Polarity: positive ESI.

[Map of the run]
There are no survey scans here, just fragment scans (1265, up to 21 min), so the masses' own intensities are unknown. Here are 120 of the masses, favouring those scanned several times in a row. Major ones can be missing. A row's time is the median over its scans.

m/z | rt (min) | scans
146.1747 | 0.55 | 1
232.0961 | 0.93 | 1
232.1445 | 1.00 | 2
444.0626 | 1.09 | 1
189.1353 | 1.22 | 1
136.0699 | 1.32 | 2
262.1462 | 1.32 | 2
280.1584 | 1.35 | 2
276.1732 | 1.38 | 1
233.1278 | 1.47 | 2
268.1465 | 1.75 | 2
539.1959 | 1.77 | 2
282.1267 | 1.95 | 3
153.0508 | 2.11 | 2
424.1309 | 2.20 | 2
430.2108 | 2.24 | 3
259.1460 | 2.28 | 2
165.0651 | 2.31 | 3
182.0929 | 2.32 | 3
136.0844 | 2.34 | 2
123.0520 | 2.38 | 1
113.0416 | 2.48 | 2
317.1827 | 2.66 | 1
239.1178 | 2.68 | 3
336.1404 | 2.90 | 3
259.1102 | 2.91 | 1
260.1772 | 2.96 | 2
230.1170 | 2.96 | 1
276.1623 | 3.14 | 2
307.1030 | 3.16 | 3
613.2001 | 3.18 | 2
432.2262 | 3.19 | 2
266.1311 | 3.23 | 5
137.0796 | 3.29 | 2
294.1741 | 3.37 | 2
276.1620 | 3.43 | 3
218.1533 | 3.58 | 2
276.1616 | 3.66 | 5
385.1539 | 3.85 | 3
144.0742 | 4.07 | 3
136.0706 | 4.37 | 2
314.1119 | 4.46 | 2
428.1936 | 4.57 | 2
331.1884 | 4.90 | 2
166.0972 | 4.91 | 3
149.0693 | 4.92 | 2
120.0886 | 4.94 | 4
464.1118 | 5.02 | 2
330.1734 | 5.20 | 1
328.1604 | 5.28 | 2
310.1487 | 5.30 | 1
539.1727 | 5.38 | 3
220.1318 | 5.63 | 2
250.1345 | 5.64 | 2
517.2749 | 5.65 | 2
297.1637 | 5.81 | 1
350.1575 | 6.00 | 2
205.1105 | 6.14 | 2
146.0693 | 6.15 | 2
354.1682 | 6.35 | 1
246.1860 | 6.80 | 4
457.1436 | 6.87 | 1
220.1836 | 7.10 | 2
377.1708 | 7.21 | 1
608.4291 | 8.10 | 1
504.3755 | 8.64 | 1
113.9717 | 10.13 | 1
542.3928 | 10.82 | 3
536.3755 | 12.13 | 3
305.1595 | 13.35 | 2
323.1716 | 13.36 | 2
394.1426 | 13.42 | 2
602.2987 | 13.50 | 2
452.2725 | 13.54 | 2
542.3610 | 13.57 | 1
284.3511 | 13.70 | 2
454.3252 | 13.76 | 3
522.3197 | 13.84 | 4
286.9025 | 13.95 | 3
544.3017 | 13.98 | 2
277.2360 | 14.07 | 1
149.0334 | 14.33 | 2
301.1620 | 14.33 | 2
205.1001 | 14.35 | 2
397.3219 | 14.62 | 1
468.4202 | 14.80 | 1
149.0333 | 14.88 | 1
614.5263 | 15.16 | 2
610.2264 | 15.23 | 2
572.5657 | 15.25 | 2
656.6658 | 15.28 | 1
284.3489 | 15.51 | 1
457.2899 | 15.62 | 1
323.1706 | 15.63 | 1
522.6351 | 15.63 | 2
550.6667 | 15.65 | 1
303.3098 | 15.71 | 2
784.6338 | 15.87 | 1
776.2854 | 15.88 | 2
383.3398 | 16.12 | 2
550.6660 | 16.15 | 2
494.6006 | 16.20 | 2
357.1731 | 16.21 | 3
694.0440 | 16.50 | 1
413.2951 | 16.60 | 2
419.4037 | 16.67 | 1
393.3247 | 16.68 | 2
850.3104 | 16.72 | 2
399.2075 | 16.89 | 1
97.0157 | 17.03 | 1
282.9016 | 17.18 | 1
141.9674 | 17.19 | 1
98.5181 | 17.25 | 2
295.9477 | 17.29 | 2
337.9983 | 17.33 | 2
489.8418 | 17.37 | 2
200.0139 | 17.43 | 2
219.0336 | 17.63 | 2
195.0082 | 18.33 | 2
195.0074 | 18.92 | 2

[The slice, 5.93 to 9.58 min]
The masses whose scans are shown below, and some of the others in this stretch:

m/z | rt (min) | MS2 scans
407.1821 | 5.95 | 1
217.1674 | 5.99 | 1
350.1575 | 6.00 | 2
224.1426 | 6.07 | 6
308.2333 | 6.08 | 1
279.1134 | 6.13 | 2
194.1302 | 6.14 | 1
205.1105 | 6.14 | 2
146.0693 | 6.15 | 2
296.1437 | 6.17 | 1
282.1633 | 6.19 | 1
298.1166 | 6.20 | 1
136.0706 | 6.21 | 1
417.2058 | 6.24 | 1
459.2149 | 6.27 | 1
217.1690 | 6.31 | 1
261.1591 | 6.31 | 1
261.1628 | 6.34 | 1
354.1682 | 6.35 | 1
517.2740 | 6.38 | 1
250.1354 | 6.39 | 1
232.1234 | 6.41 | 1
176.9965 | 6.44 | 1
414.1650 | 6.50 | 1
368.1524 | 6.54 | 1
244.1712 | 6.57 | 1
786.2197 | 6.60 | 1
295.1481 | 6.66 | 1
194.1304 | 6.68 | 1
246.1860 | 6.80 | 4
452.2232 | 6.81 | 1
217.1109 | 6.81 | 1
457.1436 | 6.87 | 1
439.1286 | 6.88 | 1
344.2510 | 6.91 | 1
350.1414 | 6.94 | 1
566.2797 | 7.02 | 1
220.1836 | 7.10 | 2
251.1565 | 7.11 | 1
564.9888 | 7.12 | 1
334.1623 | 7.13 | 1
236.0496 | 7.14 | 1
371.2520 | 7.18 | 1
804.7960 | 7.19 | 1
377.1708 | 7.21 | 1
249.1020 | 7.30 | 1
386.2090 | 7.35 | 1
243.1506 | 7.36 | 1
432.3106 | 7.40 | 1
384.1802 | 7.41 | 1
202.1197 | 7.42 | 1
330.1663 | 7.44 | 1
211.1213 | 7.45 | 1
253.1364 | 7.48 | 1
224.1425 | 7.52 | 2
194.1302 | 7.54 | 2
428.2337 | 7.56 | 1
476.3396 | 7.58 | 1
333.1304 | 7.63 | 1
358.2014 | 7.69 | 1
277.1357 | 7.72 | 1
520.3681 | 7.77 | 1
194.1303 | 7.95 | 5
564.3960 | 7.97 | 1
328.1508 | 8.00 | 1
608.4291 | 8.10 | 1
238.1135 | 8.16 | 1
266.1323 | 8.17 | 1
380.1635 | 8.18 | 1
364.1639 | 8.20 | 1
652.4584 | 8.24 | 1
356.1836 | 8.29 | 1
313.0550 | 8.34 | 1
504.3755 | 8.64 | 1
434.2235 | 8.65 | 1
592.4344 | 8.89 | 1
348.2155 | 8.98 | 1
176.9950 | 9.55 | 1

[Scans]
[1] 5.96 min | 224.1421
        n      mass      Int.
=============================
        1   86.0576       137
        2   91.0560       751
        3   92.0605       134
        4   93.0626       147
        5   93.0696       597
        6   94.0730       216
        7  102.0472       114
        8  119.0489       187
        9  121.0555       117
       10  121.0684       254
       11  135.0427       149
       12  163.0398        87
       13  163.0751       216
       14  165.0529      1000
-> Candidate ion formulas, none certain: C11H18N3O2+ 0.09.

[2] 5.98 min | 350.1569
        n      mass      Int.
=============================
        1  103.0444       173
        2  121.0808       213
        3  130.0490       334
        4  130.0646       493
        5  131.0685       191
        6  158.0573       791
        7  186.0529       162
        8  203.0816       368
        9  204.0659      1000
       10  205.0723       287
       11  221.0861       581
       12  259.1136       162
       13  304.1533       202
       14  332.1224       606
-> Candidate ion formulas, none certain: C17H24N3O3S+ 0.73. Top candidate: [M+H]+ of C17H23N3O3S. Under C17H24N3O3S+: fragment formulas: 204.0659 C11H10NO3+, 203.0816 C11H11N2O2+, 186.0529 C11H8NO2+, 158.0573 C5H8N3O3+, 130.0646 C9H8N+, 130.0490 C5H8NO3+, 121.0808 C4H13N2S+.

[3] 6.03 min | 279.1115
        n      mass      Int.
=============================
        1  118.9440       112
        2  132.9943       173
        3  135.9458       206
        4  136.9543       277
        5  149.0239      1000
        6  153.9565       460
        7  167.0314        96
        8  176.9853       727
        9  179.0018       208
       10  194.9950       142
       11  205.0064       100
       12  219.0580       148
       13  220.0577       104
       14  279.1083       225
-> No annotation.

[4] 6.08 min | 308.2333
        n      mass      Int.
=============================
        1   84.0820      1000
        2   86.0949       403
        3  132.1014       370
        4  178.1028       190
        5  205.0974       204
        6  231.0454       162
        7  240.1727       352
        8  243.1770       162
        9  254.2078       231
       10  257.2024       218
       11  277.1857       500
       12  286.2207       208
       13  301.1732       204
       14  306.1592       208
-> Low-mass fragments fit 86.0949 C5H12N+, 84.0820 C5H10N+. Commonly read as 86.0949 (leucine or isoleucine immonium), 84.0820 (lysine or pipecolate immonium), though other structures fit.

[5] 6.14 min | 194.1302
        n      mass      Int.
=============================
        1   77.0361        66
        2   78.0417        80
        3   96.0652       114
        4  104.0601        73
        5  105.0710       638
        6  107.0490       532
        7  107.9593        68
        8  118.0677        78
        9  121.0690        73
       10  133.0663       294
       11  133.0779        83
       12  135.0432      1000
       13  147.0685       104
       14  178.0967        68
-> Best ion formula, uncertain: C10H16N3O+. This spectrum alone may not be enough to confirm it. Confidence 0.78.
Structure candidates for C10H15N3O [M+H]+, most likely first:
- Guanoxyfen, N=C(N)NCCCOc1ccccc1 32%
- N-[2-(1H-imidazol-5-yl)ethyl]-3-methylbut-2-enamide, CC(C)=CC(=O)NCCc1cnc[nH]1 7%
- none of these 61%
Annotated peaks:
- 105.0710 C8H9+ (loss of C2H7N3O)
- 107.0490 C7H7O+ (loss of C3H9N3)
- 133.0663 C9H9O+ (loss of CH7N3)
- 133.0779 C8H9N2+ (loss of C2H7NO)
- 178.0967 C9H12N3O+ (loss of CH4)

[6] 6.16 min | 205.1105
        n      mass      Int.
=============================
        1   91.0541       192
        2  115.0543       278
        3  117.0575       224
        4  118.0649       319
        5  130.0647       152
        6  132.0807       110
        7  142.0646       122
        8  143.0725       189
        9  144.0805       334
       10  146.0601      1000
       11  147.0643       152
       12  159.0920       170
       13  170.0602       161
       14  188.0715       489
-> Probably not a sample metabolite as such: calcium adduct ion, CaC6H19N3O2+. Confidence 0.71.

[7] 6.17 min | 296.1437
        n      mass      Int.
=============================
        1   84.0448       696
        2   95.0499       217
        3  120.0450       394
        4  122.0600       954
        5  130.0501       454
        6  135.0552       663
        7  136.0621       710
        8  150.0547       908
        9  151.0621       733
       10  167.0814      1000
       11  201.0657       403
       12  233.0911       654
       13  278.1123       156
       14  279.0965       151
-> Candidate ion formulas, none certain: C17H18N3O2+ 0.10.

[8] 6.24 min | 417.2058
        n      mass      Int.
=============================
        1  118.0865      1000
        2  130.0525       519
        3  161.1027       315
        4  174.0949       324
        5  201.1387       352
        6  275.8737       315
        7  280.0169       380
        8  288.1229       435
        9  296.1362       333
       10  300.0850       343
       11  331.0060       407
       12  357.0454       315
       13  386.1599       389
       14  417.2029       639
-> Precursor loses CH5N to 386.1599. Low-mass fragments fit 118.0865 C5H12NO2+.

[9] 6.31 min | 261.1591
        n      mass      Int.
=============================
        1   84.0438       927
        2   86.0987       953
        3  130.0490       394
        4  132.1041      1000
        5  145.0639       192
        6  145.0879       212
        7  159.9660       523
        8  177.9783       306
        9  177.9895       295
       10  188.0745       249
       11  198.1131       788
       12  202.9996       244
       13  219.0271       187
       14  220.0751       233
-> Best ion formula, uncertain: C15H21N2O2+. This scan alone may not settle the call. Some main peaks are unassigned, so the spectrum may be mixed.

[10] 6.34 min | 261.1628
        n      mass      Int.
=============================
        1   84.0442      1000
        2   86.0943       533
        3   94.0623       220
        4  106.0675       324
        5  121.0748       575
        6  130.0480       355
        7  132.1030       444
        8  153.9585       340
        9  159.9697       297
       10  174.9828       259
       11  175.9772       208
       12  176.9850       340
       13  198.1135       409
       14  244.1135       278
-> Best ion formula, uncertain: C15H21N2O2+. This scan alone may not settle the call. Some main peaks are unassigned, so the spectrum may be mixed.

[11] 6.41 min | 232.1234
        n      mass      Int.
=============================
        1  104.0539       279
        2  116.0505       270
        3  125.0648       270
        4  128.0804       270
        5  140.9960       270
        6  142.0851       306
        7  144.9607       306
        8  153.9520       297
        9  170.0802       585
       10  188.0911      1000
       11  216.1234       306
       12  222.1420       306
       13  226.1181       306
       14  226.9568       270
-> No confident match or formula.

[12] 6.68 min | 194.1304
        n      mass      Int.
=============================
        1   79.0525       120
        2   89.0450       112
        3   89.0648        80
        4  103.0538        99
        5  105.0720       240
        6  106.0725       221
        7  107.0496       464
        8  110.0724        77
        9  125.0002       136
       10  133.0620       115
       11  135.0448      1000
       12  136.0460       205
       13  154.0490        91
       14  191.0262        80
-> Best ion formula, uncertain: C10H16N3O+. This spectrum alone may not be enough to confirm it. Some main peaks are unassigned, so the spectrum may be mixed.

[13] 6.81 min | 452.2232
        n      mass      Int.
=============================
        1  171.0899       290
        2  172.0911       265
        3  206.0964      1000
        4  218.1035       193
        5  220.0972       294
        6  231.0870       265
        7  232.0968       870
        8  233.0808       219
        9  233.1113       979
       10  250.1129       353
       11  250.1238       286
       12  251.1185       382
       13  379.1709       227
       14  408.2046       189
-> Candidate ion formulas, none certain: C25H30N3O5+ 0.46.

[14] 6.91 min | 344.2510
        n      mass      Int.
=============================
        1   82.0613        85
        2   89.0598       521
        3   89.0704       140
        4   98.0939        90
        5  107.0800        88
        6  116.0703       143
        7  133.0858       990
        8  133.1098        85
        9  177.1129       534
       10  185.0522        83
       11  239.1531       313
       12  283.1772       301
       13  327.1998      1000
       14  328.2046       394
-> Low-mass fragments fit 116.0703 C5H10NO2+, 107.0800 C3H11N2O2+, 89.0704 C3H9N2O+, 89.0598 C4H9O2+. Commonly read as 89.0598 (polyethylene glycol unit), though other structures fit.

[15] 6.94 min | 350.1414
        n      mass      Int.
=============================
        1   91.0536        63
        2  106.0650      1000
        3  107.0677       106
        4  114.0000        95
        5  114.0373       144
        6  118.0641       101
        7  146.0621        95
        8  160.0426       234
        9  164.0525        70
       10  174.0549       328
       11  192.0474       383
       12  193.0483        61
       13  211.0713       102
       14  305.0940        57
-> Candidate ion formulas, none certain: C13H24N3O6S+ 0.10.

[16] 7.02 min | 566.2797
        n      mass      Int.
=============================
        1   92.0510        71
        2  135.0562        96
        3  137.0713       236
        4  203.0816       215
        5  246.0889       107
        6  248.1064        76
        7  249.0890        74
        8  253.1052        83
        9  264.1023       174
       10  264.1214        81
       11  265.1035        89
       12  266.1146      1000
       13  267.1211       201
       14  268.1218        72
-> Candidate ion formulas, none certain: C25H45NO11P+ 0.14.

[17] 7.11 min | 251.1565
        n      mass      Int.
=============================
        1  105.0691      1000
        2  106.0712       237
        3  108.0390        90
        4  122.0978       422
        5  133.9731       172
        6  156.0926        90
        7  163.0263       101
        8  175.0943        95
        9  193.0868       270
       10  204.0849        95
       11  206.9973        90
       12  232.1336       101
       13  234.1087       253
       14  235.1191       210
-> Best ion formula, uncertain: C17H19N2+. Confidence 0.54.
Annotated peaks:
- 105.0691 C8H9+
- 122.0978 C8H12N+

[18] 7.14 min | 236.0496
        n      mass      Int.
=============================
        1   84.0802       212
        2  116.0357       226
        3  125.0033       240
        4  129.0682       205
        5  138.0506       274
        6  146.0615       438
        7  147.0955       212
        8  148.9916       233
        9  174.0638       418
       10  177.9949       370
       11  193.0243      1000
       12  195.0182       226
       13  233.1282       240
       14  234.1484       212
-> Low-mass fragments fit 84.0802 C5H10N+. Commonly read as 84.0802 (lysine or pipecolate immonium), though other structures fit.

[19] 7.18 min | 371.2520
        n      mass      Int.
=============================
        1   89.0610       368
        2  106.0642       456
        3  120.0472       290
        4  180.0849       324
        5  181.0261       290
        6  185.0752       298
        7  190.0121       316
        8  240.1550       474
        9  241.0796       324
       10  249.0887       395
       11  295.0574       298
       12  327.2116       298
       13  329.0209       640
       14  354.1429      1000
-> Low-mass fragments fit 89.0610 C4H9O2+. Commonly read as 89.0610 (polyethylene glycol unit), though other structures fit.

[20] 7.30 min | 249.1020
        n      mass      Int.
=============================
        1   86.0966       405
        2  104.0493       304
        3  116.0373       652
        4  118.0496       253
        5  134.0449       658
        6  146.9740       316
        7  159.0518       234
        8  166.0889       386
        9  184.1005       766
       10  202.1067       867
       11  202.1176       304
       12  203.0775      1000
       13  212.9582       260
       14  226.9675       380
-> Low-mass fragments fit 118.0496 C4H8NO3+, 86.0966 C5H12N+. Commonly read as 86.0966 (leucine or isoleucine immonium), though other structures fit.

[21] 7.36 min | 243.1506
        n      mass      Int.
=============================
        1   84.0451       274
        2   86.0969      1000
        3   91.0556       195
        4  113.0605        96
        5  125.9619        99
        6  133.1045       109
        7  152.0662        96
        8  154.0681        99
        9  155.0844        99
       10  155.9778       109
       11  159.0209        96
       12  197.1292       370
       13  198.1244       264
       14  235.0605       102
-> Low-mass fragments fit 86.0969 C5H12N+, 84.0451 C4H6NO+. Commonly read as 84.0451 (glutamate or glutamine fragment), though other structures fit.

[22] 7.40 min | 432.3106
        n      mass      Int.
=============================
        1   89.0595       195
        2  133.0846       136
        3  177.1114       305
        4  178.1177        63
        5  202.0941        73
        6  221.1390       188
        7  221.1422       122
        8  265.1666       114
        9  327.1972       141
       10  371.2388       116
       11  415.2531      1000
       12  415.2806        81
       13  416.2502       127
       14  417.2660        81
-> Low-mass fragments fit 89.0595 C4H9O2+. Commonly read as 89.0595 (polyethylene glycol unit), though other structures fit.

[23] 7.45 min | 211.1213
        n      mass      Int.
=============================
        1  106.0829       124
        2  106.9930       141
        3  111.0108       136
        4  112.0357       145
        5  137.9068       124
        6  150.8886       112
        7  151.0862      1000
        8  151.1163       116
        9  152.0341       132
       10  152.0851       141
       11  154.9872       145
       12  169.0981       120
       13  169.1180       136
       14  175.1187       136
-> Best ion formula, uncertain: C9H15N4O2+. This scan alone may not settle the call.

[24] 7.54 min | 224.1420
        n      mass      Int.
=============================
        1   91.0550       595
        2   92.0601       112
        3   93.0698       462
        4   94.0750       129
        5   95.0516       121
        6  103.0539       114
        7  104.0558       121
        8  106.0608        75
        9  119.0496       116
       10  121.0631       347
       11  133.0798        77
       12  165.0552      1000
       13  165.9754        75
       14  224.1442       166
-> Candidate ion formulas, none certain: C11H18N3O2+ 0.42.

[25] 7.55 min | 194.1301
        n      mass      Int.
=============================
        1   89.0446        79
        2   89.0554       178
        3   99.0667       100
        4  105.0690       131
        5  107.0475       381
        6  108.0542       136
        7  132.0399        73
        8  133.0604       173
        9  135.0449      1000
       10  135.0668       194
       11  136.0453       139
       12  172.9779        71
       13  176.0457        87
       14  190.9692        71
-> Best ion formula, uncertain: C10H16N3O+. This spectrum alone may not be enough to confirm it.

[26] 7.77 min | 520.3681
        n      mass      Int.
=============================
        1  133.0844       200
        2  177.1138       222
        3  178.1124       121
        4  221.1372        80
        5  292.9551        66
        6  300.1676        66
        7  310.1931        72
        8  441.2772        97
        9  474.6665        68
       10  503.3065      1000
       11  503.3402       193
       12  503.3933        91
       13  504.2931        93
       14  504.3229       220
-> Precursor loses NH3 to 503.3402.

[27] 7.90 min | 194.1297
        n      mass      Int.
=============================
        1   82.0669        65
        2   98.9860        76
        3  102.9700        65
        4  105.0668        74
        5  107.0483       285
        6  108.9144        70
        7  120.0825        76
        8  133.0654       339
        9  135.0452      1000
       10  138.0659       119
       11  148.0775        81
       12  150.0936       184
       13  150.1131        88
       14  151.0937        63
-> Precursor loses C4H8 to 138.0659. Low-mass fragments fit 82.0669 C5H8N+.

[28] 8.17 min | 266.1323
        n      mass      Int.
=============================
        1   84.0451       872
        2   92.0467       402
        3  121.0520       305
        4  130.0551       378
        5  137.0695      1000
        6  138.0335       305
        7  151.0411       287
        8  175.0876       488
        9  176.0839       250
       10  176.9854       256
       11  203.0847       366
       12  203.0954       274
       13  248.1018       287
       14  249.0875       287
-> Candidate ion formulas, none certain: C16H16N3O+ 0.37. Low-mass fragments fit 84.0451 C4H6NO+. Commonly read as 84.0451 (glutamate or glutamine fragment), though other structures fit.

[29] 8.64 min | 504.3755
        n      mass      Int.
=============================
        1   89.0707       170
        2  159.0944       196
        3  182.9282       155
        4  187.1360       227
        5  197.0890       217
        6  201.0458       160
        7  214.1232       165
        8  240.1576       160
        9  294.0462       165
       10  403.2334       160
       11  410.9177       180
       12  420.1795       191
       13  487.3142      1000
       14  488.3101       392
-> Low-mass fragments fit 89.0707 C3H9N2O+.

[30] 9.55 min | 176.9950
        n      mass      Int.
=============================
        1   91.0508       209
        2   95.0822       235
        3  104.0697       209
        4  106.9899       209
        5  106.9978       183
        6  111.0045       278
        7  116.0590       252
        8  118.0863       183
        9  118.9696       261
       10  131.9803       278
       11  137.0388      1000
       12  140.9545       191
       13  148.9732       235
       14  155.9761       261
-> Not annotated.

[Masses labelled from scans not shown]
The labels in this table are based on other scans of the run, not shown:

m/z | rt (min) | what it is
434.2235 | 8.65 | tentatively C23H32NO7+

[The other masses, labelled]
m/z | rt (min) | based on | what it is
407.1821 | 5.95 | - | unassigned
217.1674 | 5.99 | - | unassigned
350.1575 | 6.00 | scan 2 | unassigned
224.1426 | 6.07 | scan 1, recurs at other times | unassigned (perhaps background, or a peak's tail)
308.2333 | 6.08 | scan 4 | unassigned
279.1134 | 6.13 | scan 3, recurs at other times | unassigned (perhaps background, or a peak's tail)
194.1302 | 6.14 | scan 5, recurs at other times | tentatively C10H16N3O+ (perhaps background, or a peak's tail)
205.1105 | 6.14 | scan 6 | probably a calcium adduct ion
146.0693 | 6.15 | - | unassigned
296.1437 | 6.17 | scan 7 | unassigned
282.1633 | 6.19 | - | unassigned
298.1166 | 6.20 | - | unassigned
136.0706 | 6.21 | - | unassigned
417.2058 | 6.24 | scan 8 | unassigned
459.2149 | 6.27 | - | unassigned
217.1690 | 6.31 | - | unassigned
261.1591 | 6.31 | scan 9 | tentatively C15H21N2O2+ (the spectrum may be mixed)
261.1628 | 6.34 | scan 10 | tentatively C15H21N2O2+ (the spectrum may be mixed)
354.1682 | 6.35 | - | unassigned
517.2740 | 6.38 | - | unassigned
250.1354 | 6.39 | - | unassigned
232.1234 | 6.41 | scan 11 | unassigned
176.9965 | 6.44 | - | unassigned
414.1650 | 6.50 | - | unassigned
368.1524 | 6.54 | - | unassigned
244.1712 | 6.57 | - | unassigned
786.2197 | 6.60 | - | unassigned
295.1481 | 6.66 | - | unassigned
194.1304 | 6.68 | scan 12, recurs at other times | tentatively C10H16N3O+ (the spectrum may be mixed) (perhaps background, or a peak's tail)
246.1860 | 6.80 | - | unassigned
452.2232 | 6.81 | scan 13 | unassigned
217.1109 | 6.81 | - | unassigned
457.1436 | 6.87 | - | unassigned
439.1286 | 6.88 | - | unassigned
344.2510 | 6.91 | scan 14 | unassigned
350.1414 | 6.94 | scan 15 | unassigned
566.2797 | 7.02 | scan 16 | unassigned
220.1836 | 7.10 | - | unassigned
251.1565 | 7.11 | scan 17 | tentatively C17H19N2+
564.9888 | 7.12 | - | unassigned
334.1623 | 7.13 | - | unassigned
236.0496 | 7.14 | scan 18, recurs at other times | unassigned (perhaps background, or a peak's tail)
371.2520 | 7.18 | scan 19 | unassigned
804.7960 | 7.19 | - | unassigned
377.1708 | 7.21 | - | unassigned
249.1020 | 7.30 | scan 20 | unassigned
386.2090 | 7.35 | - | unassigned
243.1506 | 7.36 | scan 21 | unassigned
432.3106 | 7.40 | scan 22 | unassigned
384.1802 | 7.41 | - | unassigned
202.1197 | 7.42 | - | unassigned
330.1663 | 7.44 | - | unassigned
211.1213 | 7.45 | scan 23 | tentatively C9H15N4O2+
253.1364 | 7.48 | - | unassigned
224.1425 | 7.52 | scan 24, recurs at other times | unassigned (perhaps background, or a peak's tail)
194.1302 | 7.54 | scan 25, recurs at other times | tentatively C10H16N3O+ (perhaps background, or a peak's tail)
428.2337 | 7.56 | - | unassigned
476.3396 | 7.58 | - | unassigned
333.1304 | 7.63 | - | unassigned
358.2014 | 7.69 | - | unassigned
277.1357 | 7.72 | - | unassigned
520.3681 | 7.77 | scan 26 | unassigned
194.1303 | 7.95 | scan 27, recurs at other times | unassigned (perhaps background, or a peak's tail)
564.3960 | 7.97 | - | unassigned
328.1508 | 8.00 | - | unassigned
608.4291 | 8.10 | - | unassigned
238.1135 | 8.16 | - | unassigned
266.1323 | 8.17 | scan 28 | unassigned
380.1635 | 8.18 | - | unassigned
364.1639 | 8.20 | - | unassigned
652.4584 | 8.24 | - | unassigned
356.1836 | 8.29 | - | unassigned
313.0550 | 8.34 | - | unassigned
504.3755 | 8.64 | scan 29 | unassigned
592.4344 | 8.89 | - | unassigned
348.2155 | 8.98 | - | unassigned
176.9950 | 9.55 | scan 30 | unassigned